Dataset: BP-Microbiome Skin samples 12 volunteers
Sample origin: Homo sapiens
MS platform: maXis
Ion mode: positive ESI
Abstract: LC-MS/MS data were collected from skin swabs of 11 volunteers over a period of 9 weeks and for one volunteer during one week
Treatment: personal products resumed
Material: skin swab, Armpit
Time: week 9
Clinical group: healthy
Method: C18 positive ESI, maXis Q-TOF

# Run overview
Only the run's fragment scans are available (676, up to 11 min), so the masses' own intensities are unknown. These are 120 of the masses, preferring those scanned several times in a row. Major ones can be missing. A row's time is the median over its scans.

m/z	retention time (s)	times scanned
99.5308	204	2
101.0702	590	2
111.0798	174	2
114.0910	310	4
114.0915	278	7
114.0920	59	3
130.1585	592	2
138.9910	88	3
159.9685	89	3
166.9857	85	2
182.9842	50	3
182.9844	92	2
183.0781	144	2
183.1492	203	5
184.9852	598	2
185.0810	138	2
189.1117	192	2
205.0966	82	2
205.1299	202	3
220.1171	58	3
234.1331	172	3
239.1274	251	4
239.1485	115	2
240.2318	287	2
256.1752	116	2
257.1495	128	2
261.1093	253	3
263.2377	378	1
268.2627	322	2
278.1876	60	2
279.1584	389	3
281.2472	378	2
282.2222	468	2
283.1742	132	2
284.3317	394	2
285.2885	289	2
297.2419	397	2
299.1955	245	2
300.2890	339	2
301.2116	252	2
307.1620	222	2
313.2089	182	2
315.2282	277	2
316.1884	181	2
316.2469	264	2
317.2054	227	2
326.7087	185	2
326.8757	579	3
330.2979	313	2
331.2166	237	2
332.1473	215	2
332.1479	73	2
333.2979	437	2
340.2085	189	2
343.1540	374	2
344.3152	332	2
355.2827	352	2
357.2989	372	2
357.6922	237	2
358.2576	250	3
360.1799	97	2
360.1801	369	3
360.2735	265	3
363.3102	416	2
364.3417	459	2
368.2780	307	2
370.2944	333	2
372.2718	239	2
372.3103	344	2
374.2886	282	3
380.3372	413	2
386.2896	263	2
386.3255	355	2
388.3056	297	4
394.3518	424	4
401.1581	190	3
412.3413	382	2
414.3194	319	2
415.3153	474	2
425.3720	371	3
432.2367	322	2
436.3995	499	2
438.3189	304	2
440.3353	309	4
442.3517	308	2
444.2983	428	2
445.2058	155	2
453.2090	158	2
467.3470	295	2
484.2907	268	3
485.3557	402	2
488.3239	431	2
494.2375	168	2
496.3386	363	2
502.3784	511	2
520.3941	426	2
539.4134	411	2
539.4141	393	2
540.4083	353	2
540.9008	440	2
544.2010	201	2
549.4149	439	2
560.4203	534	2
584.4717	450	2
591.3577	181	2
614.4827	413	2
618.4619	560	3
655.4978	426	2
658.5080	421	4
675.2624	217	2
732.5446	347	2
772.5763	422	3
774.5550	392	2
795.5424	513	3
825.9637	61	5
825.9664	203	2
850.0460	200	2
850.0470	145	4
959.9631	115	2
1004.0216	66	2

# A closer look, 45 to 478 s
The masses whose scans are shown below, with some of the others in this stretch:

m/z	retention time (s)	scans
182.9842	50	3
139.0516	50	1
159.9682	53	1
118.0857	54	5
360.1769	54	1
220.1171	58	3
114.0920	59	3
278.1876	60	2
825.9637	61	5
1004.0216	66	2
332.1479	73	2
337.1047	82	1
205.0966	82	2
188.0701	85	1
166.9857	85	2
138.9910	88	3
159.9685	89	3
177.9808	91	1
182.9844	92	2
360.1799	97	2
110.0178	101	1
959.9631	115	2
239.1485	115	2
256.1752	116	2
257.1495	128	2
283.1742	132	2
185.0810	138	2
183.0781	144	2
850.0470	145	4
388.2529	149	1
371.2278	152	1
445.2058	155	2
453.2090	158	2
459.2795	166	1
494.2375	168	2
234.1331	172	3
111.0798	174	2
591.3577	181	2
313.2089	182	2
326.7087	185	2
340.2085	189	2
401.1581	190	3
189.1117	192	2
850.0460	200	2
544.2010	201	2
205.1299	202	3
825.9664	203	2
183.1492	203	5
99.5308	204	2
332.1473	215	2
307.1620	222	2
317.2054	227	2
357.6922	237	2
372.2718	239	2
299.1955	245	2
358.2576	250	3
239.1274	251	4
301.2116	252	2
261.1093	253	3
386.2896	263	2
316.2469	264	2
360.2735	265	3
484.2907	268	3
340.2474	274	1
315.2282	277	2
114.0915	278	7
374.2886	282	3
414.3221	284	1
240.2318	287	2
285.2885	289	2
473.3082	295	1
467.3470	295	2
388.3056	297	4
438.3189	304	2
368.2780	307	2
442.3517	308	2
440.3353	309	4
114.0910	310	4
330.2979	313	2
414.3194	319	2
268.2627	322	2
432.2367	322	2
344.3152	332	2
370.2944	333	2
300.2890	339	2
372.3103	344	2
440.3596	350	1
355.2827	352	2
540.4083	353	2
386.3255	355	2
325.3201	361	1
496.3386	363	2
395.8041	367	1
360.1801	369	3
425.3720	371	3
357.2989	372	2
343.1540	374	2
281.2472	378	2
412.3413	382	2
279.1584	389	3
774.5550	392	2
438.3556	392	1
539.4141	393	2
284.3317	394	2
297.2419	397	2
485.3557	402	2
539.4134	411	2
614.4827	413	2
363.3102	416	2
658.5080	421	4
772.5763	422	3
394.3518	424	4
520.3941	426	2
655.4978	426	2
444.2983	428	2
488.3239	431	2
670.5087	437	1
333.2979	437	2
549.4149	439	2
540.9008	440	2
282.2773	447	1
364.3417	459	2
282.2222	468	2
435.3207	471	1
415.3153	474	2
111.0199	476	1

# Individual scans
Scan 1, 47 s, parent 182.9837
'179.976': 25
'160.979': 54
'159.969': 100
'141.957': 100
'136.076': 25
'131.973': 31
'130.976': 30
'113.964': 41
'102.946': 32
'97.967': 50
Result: Reads as inorganic or metal-containing ion. This scan alone may not settle the call.

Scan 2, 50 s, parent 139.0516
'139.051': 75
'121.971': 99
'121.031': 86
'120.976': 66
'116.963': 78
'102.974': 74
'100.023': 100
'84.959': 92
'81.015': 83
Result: Composition C6H7N2O2+; not identified further. This scan alone may not settle the call. Much of the strong signal is not assigned to this ion.

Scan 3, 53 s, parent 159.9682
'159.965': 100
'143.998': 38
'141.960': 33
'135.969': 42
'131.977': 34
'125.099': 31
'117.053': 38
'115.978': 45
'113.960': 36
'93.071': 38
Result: Reads as inorganic or metal-containing ion. This scan alone may not settle the call.

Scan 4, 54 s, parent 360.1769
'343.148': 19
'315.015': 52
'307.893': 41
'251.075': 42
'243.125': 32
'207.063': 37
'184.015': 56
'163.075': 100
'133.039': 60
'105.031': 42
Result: Best ion formula, uncertain: C20H26NO5+. This scan alone may not settle the call.

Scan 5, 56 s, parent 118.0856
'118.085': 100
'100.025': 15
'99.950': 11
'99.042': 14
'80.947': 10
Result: Best ion formula, uncertain: C5H12NO2+.

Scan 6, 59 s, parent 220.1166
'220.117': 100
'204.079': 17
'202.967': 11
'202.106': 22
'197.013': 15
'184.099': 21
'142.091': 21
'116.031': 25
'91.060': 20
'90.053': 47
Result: Composition C9H18NO5+; not identified further. This scan alone may not settle the call.

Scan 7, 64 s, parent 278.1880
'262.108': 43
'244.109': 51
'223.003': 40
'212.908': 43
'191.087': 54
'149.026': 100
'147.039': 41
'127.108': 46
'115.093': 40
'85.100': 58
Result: Best ion formula, uncertain: C20H24N+. This scan alone may not settle the call. Much of the strong signal is not assigned to this ion.

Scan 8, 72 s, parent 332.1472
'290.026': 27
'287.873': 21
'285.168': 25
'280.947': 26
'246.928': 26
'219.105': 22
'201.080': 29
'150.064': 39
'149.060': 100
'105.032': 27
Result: Best ion formula, uncertain: C18H22NO5+. This scan alone may not settle the call.
Peaks:
- 149.060 C9H9O2+
- 105.032 C7H5O+

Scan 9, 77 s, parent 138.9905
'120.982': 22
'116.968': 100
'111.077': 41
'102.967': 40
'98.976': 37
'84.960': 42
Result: Reads as inorganic or metal-containing ion.

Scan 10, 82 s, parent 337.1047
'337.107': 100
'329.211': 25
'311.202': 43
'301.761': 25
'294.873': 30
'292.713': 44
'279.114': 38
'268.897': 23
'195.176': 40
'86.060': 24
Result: Composition C18H18NaO5+; not identified further. Another ion of the same compound would help confirm this. Much of the strong signal is not assigned to this ion.

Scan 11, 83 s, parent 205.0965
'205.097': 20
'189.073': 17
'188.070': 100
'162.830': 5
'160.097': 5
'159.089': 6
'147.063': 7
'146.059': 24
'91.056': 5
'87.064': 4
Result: Likely Tryptophan, NC(Cc1c[nH]c2ccccc12)C(=O)O (C11H12N2O2, [M+H]+). Class: Indoles and derivatives. This scan alone may not settle the call.
Candidates for C11H12N2O2 [M+H]+, with the chance of each:
- Tryptophan, NC(Cc1c[nH]c2ccccc12)C(=O)O, p=0.72
- not listed, p=0.28
Peaks:
- 205.097 C11H13N2O2+ precursor
- 188.070 C11H10NO2+
- 146.059 C9H8NO+

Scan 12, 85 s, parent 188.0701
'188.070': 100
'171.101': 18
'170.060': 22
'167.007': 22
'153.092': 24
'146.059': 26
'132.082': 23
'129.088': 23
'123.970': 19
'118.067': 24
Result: Comes out with scan 11, and together they fit one molecule, C11H12N2O2, as [M+H]+ there and [M+H-NH3]+ here. The ion is then C11H10NO2+.

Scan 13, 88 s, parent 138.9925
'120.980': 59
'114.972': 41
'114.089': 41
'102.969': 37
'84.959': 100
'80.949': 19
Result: Likely calcium adduct ion: CaCH7O5+.

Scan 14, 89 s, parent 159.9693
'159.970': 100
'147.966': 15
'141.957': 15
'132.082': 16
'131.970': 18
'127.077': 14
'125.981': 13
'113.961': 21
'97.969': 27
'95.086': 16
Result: Reads as inorganic or metal-containing ion.

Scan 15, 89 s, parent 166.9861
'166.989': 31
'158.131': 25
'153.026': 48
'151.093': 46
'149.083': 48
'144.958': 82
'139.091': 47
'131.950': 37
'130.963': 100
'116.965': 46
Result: Reads as inorganic or metal-containing ion. This scan alone may not settle the call.

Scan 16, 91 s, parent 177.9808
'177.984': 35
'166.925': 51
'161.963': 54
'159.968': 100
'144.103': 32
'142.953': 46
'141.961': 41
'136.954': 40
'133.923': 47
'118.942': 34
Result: Best ion formula, uncertain: C4H4NO5S+. Another ion of the same compound would help confirm this.

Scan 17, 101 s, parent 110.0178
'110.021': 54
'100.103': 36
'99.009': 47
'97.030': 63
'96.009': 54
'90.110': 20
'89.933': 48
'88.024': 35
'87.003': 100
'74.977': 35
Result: No annotation.

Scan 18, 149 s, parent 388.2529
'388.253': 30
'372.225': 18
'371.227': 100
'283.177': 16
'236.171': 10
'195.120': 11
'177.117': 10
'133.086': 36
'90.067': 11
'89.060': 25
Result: Likely Octaethylene glycol, OCCOCCOCCOCCOCCOCCOCCOCCO (C16H34O9, [M+NH4]+).
Candidates for C16H34O9 [M+NH4]+, with the chance of each:
- Octaethylene glycol, OCCOCCOCCOCCOCCOCCOCCOCCO, p=0.82
- not listed, p=0.18
Peaks:
- 388.253 C16H38NO9+ precursor
- 372.225 C15H34NO9+
- 371.227 C16H35O9+
- 133.086 C6H13O3+ (piece *CCOCCOCCO)
- 89.060 C4H9O2+ (piece *CCOCCO)

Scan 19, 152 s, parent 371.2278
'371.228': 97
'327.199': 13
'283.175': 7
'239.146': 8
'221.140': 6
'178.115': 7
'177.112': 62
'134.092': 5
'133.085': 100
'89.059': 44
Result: Elutes with scan 18, and together they fit one molecule, C16H34O9, as [M+NH4]+ there and [M+H]+ here. The ion is then C16H35O9+.
Peaks:
- 371.228 C16H35O9+ precursor
- 327.199 C14H31O8+
- 283.175 C12H27O7+
- 221.140 C10H21O5+
- 177.112 C8H17O4+
- 133.085 C6H13O3+
- 89.059 C4H9O2+

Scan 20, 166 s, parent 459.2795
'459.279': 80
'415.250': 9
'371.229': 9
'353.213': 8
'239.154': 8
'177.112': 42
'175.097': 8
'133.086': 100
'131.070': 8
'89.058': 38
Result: decaethylene glycol, OCCOCCOCCOCCOCCOCCOCCOCCOCCOCCO; C20H42O11, [M+H]+. No standard was run. Class: Organooxygen compounds.
Candidates for C20H42O11 [M+H]+, with the chance of each:
- decaethylene glycol, OCCOCCOCCOCCOCCOCCOCCOCCOCCOCCO, p=0.92
- not listed, p=0.08
Peaks:
- 459.279 C20H43O11+ precursor
- 415.250 C18H39O10+
- 371.229 C16H35O9+ (piece *OCCOCCOCCOCCOCCOCCOCCOCCO)
- 353.213 C16H33O8+ (piece *CCOCCOCCOCCOCCOCCOCCOCCO)
- 177.112 C8H17O4+ (piece *CCOCCOCCOCCO)
- 175.097 C8H15O4+
- 133.086 C6H13O3+ (piece *CCOCCOCCO)
- 131.070 C6H11O3+

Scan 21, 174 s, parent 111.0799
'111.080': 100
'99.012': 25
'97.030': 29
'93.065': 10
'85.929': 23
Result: Best ion formula, uncertain: C7H11O+.

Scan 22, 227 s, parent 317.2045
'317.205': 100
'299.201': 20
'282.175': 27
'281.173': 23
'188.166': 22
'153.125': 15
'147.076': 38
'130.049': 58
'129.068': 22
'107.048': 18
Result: Best ion formula, uncertain: C15H29N2O5+. This scan alone may not settle the call. Much of the strong signal is not assigned to this ion.

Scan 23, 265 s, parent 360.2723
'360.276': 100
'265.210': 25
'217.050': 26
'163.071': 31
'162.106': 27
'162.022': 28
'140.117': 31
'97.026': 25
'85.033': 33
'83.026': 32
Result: Best ion formula, uncertain: C19H38NO5+. This scan alone may not settle the call. Much of the strong signal is not assigned to this ion.

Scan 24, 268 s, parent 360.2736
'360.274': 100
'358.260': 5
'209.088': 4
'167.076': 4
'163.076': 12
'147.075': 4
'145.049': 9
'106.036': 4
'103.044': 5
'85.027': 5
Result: Best ion formula, uncertain: C19H38NO5+. This scan alone may not settle the call.

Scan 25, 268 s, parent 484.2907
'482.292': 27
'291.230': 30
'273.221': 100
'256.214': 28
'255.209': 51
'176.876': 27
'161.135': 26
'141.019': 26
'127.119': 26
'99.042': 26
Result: Tentatively Androsterone glucuronide, CC12CCC3C(CCC4CC(OC5OC(C(=O)O)C(O)C(O)C5O)CCC43C)C1CCC2=O or a related isomer (C25H38O8, [M+NH4]+). Much of the strong signal is not assigned to this ion.

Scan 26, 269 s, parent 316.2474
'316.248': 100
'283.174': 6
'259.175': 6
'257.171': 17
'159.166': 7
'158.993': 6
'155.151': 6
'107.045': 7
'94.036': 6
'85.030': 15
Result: Lipid: CAR 10:0 (C17H33NO4, [M+H]+).
Peaks:
- 316.248 C17H34NO4+ precursor
- 85.030 C4H5O2+

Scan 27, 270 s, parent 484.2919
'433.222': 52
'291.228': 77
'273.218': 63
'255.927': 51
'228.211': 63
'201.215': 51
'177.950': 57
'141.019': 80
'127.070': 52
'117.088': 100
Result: Best ion formula, uncertain: C25H42NO8+. Much of the strong signal is not assigned to this ion.

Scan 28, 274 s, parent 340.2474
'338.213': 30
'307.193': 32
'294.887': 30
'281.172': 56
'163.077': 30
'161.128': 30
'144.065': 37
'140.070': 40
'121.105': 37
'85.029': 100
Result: Losses from the precursor: C3H9N to 281.172. By mass alone: 85.029 C4H5O2+. Tentative formulas, best first: C19H34NO4+ 0.27.

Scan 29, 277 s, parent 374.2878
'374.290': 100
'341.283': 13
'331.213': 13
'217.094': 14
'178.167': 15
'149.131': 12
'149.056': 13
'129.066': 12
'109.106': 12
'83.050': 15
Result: No annotation.

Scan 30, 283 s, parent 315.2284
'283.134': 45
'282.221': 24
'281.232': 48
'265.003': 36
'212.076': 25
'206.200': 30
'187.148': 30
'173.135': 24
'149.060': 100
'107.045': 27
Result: Best ion formula, uncertain: C16H31N2O4+. This scan alone may not settle the call. Much of the strong signal is not assigned to this ion.

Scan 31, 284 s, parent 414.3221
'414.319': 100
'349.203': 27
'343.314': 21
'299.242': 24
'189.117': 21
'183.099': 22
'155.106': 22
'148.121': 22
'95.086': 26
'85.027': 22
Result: Best ion formula, uncertain: C23H44NO5+. This spectrum alone may not be enough to confirm it. Much of the strong signal is not assigned to this ion.

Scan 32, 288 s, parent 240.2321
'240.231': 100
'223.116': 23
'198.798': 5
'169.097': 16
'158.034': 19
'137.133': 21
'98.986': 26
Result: Best ion formula, uncertain: C15H30NO+. May be an in-source fragment.

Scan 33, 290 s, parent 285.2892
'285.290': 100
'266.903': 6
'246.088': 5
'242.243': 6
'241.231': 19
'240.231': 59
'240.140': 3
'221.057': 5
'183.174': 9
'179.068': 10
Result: C17H37N2O+; most likely C17H36N2O as [M+H]+. No structure assigned. This scan alone may not settle the call.
Candidates for C17H36N2O [M+H]+, with the chance of each:
- N-[3-(Dimethylamino)propyl]dodecanamide, CCCCCCCCCCCC(=O)NCCCN(C)C, p=0.15
- not listed, p=0.85
Peaks:
- 285.290 C17H37N2O+ precursor
- 240.231 C15H30NO+
- 183.174 C12H23O+

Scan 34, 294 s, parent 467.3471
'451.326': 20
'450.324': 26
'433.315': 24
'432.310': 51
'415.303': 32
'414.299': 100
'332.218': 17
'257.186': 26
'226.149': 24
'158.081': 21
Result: C26H47N2O5+; most likely C26H43NO5 as [M+NH4]+. No structure assigned. Class: Steroids and steroid derivatives.
Peaks:
- 450.324 C26H44NO5+
- 432.310 C26H42NO4+
- 414.299 C26H40NO3+
- 257.186 C13H25N2O3+
- 158.081 C7H12NO3+

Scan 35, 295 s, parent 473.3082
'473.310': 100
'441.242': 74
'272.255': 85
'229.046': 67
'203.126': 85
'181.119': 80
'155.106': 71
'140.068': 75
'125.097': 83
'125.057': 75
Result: By mass alone: 125.097 C8H13O+.

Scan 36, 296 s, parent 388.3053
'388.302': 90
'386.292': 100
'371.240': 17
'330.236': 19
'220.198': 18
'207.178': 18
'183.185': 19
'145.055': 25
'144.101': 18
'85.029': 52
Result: [M+H]+ of CAR 14:0;O, C21H41NO5 (rule-based lipid annotation).
Peaks:
- 388.302 C21H42NO5+ precursor
- 144.101 C7H14NO2+
- 85.029 C4H5O2+

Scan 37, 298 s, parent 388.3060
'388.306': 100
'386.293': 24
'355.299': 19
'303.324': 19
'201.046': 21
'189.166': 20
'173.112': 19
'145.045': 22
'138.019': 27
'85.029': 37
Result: Best ion formula, uncertain: C21H42NO5+. Much of the strong signal is not assigned to this ion.

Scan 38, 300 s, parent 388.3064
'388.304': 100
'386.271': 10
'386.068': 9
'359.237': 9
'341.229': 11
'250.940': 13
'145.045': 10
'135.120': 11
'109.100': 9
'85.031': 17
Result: Best ion formula, uncertain: C21H42NO5+. This scan alone may not settle the call.

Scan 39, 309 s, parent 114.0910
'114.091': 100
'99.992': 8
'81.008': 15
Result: Best ion formula, uncertain: C6H12NO+. This scan alone may not settle the call.

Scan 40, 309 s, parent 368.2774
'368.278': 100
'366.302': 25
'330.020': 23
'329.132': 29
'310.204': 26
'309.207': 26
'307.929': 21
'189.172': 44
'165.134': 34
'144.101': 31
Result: Best ion formula, uncertain: C21H38NO4+. This scan alone may not settle the call.

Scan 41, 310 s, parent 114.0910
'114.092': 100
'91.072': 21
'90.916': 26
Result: Best ion formula, uncertain: C6H12NO+. This scan alone may not settle the call.

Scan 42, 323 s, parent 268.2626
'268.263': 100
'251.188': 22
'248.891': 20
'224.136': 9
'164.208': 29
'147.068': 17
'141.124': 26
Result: Best ion formula, uncertain: C17H34NO+. This scan alone may not settle the call.

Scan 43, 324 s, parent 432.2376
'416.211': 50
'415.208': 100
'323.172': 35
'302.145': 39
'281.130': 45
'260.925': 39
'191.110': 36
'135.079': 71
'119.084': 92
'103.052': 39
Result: Composition C24H34NO6+; not identified further. This scan alone may not settle the call. Much of the strong signal is not assigned to this ion.

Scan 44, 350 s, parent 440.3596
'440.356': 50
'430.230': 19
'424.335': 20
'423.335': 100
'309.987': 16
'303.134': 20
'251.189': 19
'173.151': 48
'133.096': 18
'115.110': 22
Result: Losses from the precursor: NH3 to 423.335.

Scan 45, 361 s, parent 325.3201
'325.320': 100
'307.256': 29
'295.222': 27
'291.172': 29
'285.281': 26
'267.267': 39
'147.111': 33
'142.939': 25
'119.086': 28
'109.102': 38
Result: By mass alone: 119.086 C9H11+, 109.102 C8H13+.

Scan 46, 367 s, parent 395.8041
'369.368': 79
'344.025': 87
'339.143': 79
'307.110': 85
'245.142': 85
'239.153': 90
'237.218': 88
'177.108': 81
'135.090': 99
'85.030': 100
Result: By mass alone: 85.030 C4H5O2+.

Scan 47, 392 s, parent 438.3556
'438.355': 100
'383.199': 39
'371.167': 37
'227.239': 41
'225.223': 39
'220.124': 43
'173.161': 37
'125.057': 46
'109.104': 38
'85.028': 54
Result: Level 3: CAR 19:2 | C26H47NO4 | [M+H]+.
Peaks:
- 438.355 C26H48NO4+ precursor
- 227.239 C15H31O+
- 85.028 C4H5O2+

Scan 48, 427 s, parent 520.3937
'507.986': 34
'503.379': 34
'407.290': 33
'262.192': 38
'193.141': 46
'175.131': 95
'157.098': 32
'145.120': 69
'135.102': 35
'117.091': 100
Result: By mass alone: 135.102 C6H15O3+.

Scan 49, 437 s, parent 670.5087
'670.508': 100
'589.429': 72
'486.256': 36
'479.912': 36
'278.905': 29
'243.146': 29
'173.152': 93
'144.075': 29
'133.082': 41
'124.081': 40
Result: Not annotated.

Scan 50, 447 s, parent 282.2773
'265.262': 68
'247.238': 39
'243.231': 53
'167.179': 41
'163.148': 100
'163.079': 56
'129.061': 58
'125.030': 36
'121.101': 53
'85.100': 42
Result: Composition C18H36NO+; not identified further. This scan alone may not settle the call. Much of the strong signal is not assigned to this ion.

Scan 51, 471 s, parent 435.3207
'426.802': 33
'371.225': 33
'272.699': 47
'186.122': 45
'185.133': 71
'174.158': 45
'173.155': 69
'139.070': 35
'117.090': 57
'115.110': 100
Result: By mass alone: 173.155 C10H21O2+.

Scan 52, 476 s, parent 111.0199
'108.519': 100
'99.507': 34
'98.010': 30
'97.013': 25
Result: Best ion formula, uncertain: C2H8O3P+. This scan alone may not settle the call. Much of the strong signal is not assigned to this ion.

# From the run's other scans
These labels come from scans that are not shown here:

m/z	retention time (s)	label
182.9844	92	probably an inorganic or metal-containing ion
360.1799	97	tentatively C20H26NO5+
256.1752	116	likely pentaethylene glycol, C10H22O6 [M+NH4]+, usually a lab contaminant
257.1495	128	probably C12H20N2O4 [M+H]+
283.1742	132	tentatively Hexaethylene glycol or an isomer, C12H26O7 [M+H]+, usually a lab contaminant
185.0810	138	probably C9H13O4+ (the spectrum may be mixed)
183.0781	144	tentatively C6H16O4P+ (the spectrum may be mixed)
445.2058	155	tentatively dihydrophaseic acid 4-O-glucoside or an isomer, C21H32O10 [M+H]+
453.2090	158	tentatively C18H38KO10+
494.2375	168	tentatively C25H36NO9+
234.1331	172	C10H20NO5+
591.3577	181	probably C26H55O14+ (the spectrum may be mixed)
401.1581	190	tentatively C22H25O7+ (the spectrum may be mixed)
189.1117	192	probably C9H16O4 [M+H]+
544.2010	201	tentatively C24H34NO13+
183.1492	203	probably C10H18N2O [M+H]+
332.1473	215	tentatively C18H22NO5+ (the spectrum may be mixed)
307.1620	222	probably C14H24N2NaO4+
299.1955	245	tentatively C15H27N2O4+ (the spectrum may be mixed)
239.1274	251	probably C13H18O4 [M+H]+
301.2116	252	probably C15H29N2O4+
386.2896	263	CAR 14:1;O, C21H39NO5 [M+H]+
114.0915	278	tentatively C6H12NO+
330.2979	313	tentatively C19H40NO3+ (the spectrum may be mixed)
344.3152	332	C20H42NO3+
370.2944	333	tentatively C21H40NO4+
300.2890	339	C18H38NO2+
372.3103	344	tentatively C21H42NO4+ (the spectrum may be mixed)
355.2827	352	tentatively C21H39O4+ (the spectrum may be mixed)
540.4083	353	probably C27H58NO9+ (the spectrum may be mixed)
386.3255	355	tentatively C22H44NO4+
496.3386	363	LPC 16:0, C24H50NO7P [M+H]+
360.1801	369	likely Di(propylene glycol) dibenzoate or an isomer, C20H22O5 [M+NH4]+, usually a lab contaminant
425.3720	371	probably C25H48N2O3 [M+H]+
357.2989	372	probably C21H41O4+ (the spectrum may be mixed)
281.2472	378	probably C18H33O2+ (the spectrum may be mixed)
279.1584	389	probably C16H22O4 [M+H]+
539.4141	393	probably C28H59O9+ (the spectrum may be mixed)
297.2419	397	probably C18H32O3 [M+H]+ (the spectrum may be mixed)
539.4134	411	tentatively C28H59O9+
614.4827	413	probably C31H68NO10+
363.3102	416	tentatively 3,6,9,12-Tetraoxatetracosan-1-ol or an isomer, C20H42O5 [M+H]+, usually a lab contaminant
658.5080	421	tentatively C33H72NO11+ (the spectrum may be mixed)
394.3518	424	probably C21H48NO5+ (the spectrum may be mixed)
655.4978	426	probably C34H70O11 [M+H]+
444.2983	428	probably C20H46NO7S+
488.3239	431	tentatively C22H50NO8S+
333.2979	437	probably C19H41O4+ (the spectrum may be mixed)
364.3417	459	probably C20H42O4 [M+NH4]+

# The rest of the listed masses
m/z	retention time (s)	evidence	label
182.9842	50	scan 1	probably an inorganic or metal-containing ion
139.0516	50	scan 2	probably C6H7N2O2+ (the spectrum may be mixed)
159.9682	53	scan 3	probably an inorganic or metal-containing ion
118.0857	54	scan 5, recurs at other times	tentatively C5H12NO2+ (perhaps background, or a peak's tail)
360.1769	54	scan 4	tentatively C20H26NO5+
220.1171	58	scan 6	probably C9H18NO5+
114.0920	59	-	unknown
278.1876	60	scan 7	tentatively C20H24N+ (the spectrum may be mixed)
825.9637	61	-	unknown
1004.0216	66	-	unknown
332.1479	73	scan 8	tentatively C18H22NO5+
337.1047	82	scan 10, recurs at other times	probably C18H18NaO5+ (the spectrum may be mixed) (perhaps background, or a peak's tail)
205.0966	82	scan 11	likely Tryptophan, C11H12N2O2 [M+H]+
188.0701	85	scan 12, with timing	probably [M+H-NH3]+ of the molecule that gives 205.0966 (likely Tryptophan)
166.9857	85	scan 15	probably an inorganic or metal-containing ion
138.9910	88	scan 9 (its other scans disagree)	probably an inorganic or metal-containing ion
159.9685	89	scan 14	probably an inorganic or metal-containing ion
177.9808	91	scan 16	tentatively C4H4NO5S+
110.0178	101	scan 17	unknown
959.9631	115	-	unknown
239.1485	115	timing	probably [M+H]+ of the molecule that gives 256.1752 (likely pentaethylene glycol), usually a lab contaminant
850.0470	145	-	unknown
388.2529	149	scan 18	likely Octaethylene glycol, C16H34O9 [M+NH4]+, usually a lab contaminant
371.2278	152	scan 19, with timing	probably [M+H]+ of the molecule that gives 388.2529 (likely Octaethylene glycol), usually a lab contaminant
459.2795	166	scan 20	decaethylene glycol, C20H42O11 [M+H]+, usually a lab contaminant
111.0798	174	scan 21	tentatively C7H11O+
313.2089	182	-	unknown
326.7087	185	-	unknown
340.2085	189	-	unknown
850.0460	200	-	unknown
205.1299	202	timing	probably [M+Na]+ of the molecule that gives 183.1492 (C10H18N2O)
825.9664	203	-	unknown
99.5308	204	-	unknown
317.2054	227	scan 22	tentatively C15H29N2O5+ (the spectrum may be mixed)
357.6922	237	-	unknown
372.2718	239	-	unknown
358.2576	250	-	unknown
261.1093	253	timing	probably [M+Na]+ of the molecule that gives 239.1274 (C13H18O4)
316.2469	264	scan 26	CAR 10:0, C17H33NO4 [M+H]+
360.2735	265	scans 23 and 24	tentatively C19H38NO5+ (the spectrum may be mixed)
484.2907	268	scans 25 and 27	tentatively Androsterone glucuronide or an isomer, C25H38O8 [M+NH4]+ (the spectrum may be mixed)
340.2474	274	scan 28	unknown
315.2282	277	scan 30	tentatively C16H31N2O4+ (the spectrum may be mixed)
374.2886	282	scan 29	unknown
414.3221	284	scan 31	tentatively C23H44NO5+ (the spectrum may be mixed)
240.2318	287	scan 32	tentatively C15H30NO+
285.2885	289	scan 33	probably C17H36N2O [M+H]+
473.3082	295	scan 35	unknown
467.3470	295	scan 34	probably C26H43NO5 [M+NH4]+
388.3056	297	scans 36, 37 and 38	CAR 14:0;O, C21H41NO5 [M+H]+
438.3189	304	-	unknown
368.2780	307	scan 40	tentatively C21H38NO4+
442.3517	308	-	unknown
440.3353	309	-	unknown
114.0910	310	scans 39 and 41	tentatively C6H12NO+
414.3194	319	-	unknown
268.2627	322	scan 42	tentatively C17H34NO+
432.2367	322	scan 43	probably C24H34NO6+ (the spectrum may be mixed)
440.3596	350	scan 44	unknown
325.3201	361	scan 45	unknown
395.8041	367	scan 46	unknown
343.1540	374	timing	probably [M+H]+ of the molecule that gives 360.1801 (likely Di(propylene glycol) dibenzoate or an isomer), usually a lab contaminant
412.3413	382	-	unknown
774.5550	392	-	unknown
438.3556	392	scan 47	CAR 19:2, C26H47NO4 [M+H]+
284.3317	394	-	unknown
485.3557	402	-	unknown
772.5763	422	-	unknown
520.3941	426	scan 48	unknown
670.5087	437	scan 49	unknown
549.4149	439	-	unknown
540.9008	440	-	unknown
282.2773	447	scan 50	probably C18H36NO+ (the spectrum may be mixed)
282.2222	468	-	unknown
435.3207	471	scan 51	unknown
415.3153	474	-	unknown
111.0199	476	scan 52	tentatively C2H8O3P+ (the spectrum may be mixed)

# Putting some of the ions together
- At 82 s, 2 masses probably come from one molecule, likely Tryptophan (C11H12N2O2): 205.0966 [M+H]+ and 188.0701 [M+H-NH3]+.
- At 116 s, 2 masses probably come from one molecule, likely pentaethylene glycol (C10H22O6), usually a lab contaminant: 256.1752 [M+NH4]+ and 239.1485 [M+H]+.
- At 149 s, 2 masses probably come from one molecule, likely Octaethylene glycol (C16H34O9), usually a lab contaminant: 388.2529 [M+NH4]+ and 371.2278 [M+H]+.
- At 203 s, 2 masses probably come from one molecule, C10H18N2O: 183.1492 [M+H]+ and 205.1299 [M+Na]+.
- At 251 s, 2 masses probably come from one molecule, C13H18O4: 239.1274 [M+H]+ and 261.1093 [M+Na]+.
- At 369 s, 2 masses probably come from one molecule, likely Di(propylene glycol) dibenzoate or an isomer (C20H22O5), usually a lab contaminant: 360.1801 [M+NH4]+ and 343.1540 [M+H]+.